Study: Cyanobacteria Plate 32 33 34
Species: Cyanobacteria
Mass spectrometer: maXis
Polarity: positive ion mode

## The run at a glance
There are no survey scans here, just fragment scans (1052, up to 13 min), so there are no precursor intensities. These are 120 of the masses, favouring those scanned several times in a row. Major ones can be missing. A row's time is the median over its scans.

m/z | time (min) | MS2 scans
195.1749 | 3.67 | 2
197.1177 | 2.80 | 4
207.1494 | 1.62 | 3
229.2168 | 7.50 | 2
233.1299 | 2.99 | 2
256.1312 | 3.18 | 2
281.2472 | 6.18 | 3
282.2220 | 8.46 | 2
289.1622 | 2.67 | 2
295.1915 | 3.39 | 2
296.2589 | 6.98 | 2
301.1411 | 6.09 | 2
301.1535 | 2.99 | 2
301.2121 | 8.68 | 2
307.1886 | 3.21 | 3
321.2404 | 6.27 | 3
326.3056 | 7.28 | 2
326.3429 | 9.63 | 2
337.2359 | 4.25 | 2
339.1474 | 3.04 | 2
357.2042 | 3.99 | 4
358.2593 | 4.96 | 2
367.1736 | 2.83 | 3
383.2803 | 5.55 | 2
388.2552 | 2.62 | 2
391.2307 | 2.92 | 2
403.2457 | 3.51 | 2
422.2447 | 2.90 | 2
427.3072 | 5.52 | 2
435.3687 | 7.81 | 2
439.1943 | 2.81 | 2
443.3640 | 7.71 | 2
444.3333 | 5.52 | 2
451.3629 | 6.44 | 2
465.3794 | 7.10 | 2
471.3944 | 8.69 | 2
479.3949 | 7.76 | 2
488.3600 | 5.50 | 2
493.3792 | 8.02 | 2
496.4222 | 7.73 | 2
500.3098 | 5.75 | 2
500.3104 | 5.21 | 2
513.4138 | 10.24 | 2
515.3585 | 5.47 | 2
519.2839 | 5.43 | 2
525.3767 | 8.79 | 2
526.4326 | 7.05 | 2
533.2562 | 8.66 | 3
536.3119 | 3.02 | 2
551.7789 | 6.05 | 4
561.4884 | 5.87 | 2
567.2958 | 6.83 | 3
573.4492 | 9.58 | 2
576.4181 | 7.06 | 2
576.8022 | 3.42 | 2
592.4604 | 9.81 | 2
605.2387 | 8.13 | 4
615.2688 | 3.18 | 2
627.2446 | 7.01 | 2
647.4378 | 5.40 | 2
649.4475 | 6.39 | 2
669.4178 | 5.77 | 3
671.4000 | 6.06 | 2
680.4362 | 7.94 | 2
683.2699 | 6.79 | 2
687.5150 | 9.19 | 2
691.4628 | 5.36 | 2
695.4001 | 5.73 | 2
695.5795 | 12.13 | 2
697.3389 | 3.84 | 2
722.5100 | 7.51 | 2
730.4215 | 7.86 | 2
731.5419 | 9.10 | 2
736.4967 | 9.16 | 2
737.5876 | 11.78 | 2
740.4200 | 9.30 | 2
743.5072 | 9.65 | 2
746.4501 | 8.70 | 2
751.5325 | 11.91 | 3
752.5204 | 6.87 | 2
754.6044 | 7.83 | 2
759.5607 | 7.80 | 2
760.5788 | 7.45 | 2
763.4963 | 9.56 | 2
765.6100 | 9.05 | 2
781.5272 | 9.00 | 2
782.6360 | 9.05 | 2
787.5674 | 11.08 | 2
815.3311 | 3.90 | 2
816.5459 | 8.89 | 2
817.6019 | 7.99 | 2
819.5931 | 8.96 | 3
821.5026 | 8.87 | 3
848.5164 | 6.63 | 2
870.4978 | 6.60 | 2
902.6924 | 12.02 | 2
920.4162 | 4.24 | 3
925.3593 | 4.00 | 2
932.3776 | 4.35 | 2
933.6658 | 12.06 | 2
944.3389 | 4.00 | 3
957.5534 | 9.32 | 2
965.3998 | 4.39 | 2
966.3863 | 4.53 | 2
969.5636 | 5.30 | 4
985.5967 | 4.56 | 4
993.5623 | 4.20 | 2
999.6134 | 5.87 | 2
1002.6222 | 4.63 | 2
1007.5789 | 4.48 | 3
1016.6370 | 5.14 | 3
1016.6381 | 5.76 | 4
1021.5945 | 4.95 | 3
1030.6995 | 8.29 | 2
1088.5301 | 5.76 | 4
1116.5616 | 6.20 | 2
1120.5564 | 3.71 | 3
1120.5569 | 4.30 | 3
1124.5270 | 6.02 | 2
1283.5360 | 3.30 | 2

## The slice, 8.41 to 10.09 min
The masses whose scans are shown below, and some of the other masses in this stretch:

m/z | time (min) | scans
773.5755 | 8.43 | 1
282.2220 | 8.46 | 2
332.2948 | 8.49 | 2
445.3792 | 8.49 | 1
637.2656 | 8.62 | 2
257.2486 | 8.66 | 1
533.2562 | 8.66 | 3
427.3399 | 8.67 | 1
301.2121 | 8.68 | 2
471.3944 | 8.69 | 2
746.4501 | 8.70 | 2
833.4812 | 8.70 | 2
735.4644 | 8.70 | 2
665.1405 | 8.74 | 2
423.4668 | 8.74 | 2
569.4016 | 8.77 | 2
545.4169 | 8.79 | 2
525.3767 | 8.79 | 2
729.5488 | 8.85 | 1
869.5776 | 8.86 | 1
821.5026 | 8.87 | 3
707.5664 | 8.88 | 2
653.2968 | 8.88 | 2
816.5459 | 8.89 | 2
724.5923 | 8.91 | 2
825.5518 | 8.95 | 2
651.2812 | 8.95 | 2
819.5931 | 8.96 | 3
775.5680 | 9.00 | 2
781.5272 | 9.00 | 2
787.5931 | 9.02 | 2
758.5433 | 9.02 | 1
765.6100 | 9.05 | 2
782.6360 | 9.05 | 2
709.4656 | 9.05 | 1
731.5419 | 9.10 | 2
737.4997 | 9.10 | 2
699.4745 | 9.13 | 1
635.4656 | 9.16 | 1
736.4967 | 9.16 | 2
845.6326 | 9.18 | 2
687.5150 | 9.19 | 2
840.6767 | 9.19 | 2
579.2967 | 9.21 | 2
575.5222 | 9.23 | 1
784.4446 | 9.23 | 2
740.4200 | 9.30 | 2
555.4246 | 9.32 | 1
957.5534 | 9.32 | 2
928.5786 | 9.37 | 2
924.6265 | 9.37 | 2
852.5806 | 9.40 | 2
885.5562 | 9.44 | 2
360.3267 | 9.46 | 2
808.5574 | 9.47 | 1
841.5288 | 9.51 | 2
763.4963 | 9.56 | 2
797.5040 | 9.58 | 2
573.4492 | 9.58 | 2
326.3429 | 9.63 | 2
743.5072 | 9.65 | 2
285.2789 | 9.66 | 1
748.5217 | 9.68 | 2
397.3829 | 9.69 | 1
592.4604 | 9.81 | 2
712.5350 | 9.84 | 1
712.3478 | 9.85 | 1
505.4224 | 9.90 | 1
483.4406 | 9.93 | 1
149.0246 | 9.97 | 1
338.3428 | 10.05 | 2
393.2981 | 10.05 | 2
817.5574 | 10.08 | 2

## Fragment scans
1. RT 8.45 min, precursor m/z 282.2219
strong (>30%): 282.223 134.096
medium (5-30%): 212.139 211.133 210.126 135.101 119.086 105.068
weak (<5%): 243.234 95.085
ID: C20H28N+; most likely C20H27N as [M+H]+. No structure assigned. (p = 0.92). Class: Benzene and substituted derivatives. This scan alone may not settle the call.
Candidates for C20H27N [M+H]+, with the chance of each: N-phenyl-4-(2,4,4-trimethylpentan-2-yl)aniline, CC(C)(C)CC(C)(C)c1ccc(Nc2ccccc2)cc1, p=29% | DBDPA, CC(C)(C)c1ccc(Nc2ccc(C(C)(C)C)cc2)cc1, p=3% | not listed, p=68%

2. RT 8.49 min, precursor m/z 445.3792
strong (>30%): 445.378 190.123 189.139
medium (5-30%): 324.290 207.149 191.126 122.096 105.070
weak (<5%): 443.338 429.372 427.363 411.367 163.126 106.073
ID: C28H49N2O2+; most likely C28H48N2O2 as [M+H]+. No structure assigned. (p = 0.99)

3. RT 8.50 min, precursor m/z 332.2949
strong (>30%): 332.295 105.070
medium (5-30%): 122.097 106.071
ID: C22H38NO+; most likely C22H37NO as [M+H]+. No structure assigned. (p = 1.00)

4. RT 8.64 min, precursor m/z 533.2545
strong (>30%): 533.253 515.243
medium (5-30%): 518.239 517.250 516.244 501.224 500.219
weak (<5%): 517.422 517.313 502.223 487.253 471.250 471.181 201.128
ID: Mass differences fit H2O to 515.243. Tentative composition C33H33N4O3+. This scan alone may not settle the call.

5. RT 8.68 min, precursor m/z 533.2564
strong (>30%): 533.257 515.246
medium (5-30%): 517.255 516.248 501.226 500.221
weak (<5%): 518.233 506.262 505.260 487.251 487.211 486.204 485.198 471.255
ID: Mass differences fit H2O to 515.246. C33H33N4O3+; most likely C33H32N4O3 as [M+H]+. No structure assigned. (p = 0.76) Class: Tetrapyrroles and derivatives.

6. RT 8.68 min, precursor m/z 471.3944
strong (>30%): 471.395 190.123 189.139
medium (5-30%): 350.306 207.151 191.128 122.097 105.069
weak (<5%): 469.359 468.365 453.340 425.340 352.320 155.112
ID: C30H51N2O2+; most likely C30H50N2O2 as [M+H]+. No structure assigned. (p = 0.88).
Candidates for C30H50N2O2 [M+H]+, with the chance of each: CCCCCCCCC=CCCCCCCCC(=O)NCCCC(=O)NCCc1ccccc1 (in silico), p=19% | not listed, p=81%

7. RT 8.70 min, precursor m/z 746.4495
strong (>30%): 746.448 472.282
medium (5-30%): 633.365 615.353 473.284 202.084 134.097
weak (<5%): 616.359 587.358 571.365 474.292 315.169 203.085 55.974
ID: Low-mass fragments fit 134.097 C9H12N+. Formula candidates: C41H64NO11+, score 0.19.

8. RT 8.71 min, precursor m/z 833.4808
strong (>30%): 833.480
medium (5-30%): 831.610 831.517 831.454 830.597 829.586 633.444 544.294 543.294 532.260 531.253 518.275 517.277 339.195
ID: Not annotated.

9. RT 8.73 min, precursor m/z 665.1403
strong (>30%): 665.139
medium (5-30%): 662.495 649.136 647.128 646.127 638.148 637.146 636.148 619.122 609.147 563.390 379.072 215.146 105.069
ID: Mass differences fit H2O to 647.128, CO to 637.146.

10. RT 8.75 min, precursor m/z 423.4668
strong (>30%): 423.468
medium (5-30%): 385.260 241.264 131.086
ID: Tentative composition C28H59N2+. (p = 0.51)

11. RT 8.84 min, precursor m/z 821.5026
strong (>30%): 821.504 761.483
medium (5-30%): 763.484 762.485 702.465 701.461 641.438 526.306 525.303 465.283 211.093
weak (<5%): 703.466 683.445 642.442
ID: Mass differences fit C2H4O2 to 761.483, C6H12O6 to 641.438. Tentative composition C43H74NaO13+. (p = 0.68).
Candidates for C43H74O13 [M+Na]+, with the chance of each: CCCC(CC(C)=CC(O)C(C)C1CC(O)CCCCC(C)CCC(OC(C)=O)CC(OC(C)=O)CC(OC(C)=O)CCC(C)C(O)C(C)C(=O)O1)OC(C)=O (in silico), p=9% | COC(C(CC(OC(C)=O)C(C)C(CCC(C)C1OC2(CCC(C)C(CCC(C)C(C)OC(C)=O)O2)CCC1C)OC(C)=O)OC(C)=O)C(OC(C)=O)C(C)C, p=8% | not listed, p=83%

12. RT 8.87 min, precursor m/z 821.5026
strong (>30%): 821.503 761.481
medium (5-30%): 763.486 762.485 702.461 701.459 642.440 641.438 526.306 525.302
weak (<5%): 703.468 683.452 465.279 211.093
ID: Mass differences fit C2H4O2 to 761.481, C6H12O6 to 641.438. Tentative composition C43H74NaO13+. (p = 0.68).
Candidates for C43H74O13 [M+Na]+, with the chance of each: CCCC(CC(C)=CC(O)C(C)C1CC(O)CCCCC(C)CCC(OC(C)=O)CC(OC(C)=O)CC(OC(C)=O)CCC(C)C(O)C(C)C(=O)O1)OC(C)=O (in silico), p=9% | COC(C(CC(OC(C)=O)C(C)C(CCC(C)C1OC2(CCC(C)C(CCC(C)C(C)OC(C)=O)O2)CCC1C)OC(C)=O)OC(C)=O)C(OC(C)=O)C(C)C, p=8% | not listed, p=83%

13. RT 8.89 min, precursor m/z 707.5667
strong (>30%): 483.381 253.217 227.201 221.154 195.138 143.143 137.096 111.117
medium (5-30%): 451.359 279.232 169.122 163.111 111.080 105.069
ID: Low-mass fragments fit 137.096 C9H13O+, 111.117 C8H15+, 105.069 C8H9+.

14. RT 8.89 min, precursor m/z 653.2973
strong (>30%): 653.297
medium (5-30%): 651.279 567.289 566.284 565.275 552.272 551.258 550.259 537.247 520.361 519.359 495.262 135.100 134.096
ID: Tentative composition C37H41N4O7+. This scan alone may not settle the call. (p = 0.71)

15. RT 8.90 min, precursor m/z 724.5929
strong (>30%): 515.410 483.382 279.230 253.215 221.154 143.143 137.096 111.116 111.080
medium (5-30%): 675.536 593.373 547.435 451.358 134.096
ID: Low-mass fragments fit 137.096 C9H13O+, 134.096 C9H12N+, 111.116 C8H15+.

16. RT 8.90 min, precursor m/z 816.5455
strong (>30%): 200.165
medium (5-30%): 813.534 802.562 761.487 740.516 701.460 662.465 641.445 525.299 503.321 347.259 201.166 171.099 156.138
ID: Unassigned.

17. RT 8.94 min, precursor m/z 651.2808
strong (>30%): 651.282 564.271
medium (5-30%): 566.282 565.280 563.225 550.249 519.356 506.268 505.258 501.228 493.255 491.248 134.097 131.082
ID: Mass differences fit C3H2O3 to 565.280. Low-mass fragments fit 134.097 C9H12N+.

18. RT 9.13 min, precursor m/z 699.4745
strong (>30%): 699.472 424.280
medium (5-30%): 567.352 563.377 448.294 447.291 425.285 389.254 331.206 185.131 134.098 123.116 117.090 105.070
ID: Low-mass fragments fit 123.116 C9H15+, 105.070 C8H9+.

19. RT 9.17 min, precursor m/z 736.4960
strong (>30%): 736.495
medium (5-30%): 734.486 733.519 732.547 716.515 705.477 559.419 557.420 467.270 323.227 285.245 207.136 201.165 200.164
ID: Tentative composition C41H71NO8P+. This scan alone may not settle the call.

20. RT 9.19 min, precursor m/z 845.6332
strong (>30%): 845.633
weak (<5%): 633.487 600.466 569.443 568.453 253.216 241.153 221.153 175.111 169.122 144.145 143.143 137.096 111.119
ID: Low-mass fragments fit 143.143 C9H19O+.

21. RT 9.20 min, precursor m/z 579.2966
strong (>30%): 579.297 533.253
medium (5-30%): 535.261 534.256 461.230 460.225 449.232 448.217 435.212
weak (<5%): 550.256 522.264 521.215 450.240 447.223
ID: Mass differences fit C2H6O to 533.253.

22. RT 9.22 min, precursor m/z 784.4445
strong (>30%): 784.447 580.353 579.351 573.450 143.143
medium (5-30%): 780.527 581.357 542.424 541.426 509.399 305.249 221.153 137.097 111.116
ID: Low-mass fragments fit 137.097 C9H13O+, 111.116 C8H15+.

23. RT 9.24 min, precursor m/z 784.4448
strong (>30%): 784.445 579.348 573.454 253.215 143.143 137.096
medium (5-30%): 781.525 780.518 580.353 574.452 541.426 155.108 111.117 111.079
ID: Low-mass fragments fit 155.108 C9H15O2+, 137.096 C9H13O+, 111.117 C8H15+.

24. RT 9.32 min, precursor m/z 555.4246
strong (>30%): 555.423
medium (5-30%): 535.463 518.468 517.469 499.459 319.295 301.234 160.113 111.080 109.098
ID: Tentative composition C30H60NaO7+. Another ion of the same compound would help confirm this.

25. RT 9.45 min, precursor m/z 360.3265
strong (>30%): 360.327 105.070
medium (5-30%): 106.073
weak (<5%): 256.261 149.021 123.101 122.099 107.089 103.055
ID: Composition C24H42NO+; not identified further. This scan alone may not settle the call. (p = 0.97)

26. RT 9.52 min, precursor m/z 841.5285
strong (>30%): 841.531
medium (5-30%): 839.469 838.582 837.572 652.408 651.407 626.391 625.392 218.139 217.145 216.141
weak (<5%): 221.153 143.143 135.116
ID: Unassigned.

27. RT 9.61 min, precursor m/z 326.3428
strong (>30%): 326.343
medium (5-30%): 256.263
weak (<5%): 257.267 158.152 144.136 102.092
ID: C21H44NO+; most likely C21H43NO as [M+H]+. No structure assigned. (p = 0.99). Class: Fatty Acyls.
Candidates for C21H43NO [M+H]+, with the chance of each: amylamine-C16:0, CCCCCCCCCCCCCCCC(=O)NCCCCC, p=16% | N-(3-methylbutyl)hexadecanamide, CCCCCCCCCCCCCCCC(=O)NCCC(C)C, p=10% | CCCCCCCCCCCCCCCC(=O)NCC(C)CC (in silico), p=6% | not listed, p=68%

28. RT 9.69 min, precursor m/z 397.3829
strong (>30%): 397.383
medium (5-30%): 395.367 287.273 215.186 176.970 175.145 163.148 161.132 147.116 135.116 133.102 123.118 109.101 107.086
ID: Composition C29H49+; not identified further. (p = 0.99). Class: Steroids and steroid derivatives.
Candidates for C29H52O2 [M+H-2H2O]+, with the chance of each: CCC(CCC(C)C1CCC2C3CCC4CC(O)CCC4(C)C3CC(O)C12C)C(C)C, p=6% | Stigmastane-3,6-diol, CCC(CCC(C)C1CCC2C3CC(O)C4CC(O)CCC4(C)C3CCC12C)C(C)C, p=5% | not listed, p=89%

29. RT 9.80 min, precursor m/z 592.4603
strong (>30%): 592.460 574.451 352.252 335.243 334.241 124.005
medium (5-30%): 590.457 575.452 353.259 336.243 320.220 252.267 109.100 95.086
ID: Mass differences fit H2O to 574.451. Tentative composition C32H66NO6S+. This scan alone may not settle the call. (p = 0.82).
Candidates for C32H65NO6S [M+H]+, with the chance of each: CC(C)CCCCCCCCCCCC(O)C(CS(=O)(=O)O)NC(=O)C(O)CCCCCCCCCCC(C)C, p=15% | CCCCCCCCCCCCCCC(O)C(CS(=O)(=O)O)NC(=O)C(O)CCCCCCCCCCCCC, p=6% | not listed, p=79%

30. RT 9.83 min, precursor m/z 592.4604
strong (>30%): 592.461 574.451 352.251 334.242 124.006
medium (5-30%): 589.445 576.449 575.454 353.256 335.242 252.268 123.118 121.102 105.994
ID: Mass differences fit H2O to 574.451. Tentative composition C32H66NO6S+. (p = 0.84). Class: Fatty Acyls.
Candidates for C32H65NO6S [M+H]+, with the chance of each: CC(C)CCCCCCCCCCCC(O)C(CS(=O)(=O)O)NC(=O)C(O)CCCCCCCCCCC(C)C, p=20% | CCCCCCCCCCCCCCC(O)C(CS(=O)(=O)O)NC(=O)C(O)CCCCCCCCCCCCC, p=8% | not listed, p=72%

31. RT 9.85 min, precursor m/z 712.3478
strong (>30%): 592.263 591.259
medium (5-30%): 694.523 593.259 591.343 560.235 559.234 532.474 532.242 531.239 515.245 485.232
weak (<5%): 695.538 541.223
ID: Formula candidates: C42H50NO9+, score 0.10.

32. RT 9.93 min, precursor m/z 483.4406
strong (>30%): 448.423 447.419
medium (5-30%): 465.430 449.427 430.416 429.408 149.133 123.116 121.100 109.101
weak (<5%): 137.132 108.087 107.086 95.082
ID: C30H59O4+; most likely C30H58O4 as [M+H]+. No structure assigned. (p = 0.97)

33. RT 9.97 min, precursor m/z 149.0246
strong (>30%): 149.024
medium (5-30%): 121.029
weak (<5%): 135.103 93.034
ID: Mass differences fit CO to 121.029. Tentative composition C8H5O3+. This scan alone may not settle the call. (p = 0.52)

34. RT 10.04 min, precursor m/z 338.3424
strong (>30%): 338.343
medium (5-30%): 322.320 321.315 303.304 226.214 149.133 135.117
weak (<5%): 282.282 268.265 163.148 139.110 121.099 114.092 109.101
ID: Mass differences fit NH3 to 321.315, H2O + NH3 to 303.304. A weak lead: FA 22:1 amide, C22H43NO, [M+H]+. (p = 0.64)

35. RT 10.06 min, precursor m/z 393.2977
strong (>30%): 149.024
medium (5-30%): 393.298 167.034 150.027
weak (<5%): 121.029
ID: C22H42NaO4+; most likely C22H42O4 as [M+Na]+. No structure assigned.

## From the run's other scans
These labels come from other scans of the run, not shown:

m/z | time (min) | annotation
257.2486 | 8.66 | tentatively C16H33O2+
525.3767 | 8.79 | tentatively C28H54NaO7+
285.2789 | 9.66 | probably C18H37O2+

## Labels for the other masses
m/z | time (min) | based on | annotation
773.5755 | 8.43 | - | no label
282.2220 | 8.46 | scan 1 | probably C20H27N [M+H]+
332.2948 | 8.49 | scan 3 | probably C22H37NO [M+H]+
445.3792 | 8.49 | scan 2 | probably C28H48N2O2 [M+H]+
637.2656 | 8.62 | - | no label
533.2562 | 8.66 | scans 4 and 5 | probably C33H32N4O3 [M+H]+
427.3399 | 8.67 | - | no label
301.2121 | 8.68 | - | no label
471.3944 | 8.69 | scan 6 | probably C30H50N2O2 [M+H]+
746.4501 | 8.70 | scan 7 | no label
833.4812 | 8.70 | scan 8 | no label
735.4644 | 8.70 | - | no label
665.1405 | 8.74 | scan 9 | no label
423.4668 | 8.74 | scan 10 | tentatively C28H59N2+
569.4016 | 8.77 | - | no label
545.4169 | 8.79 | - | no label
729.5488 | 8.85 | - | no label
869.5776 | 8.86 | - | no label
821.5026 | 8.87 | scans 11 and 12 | tentatively C43H74NaO13+
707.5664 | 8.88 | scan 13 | no label
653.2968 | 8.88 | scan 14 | tentatively C37H41N4O7+
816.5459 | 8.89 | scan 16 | no label
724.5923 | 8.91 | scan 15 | no label
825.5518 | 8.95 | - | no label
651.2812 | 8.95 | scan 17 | no label
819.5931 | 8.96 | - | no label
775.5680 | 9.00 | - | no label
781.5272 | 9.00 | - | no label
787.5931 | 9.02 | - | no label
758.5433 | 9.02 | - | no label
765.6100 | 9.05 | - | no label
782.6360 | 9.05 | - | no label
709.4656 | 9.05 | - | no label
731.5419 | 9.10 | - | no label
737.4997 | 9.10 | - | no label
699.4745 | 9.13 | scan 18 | no label
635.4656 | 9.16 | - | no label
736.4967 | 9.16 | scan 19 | tentatively C41H71NO8P+
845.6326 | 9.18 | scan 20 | no label
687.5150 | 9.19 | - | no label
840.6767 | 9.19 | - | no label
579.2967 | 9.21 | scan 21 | no label
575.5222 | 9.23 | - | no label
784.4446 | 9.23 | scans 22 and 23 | no label
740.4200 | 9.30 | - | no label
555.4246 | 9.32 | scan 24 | tentatively C30H60NaO7+
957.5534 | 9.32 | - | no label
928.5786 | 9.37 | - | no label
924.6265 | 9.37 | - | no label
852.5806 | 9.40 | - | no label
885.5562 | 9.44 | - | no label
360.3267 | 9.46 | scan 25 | probably C24H42NO+
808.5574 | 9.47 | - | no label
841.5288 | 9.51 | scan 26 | no label
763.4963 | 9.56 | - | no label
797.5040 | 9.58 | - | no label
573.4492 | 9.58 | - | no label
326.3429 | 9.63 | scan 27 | probably C21H43NO [M+H]+
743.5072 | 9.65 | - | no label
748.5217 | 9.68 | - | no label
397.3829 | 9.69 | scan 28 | C29H49+
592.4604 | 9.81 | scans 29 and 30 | tentatively C32H66NO6S+
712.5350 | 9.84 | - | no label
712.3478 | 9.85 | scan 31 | no label
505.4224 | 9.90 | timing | probably [M+Na]+ of the molecule that gives 483.4406 (C30H58O4)
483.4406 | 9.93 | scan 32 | probably C30H58O4 [M+H]+
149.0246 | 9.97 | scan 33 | tentatively C8H5O3+
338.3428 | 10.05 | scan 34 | tentatively FA 22:1 amide, C22H43NO [M+H]+, usually a lab contaminant
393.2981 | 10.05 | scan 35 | probably C22H42O4 [M+Na]+
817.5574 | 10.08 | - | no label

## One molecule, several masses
- At 9.93 min, 2 masses probably come from one molecule, C30H58O4: 483.4406 [M+H]+ and 505.4224 [M+Na]+.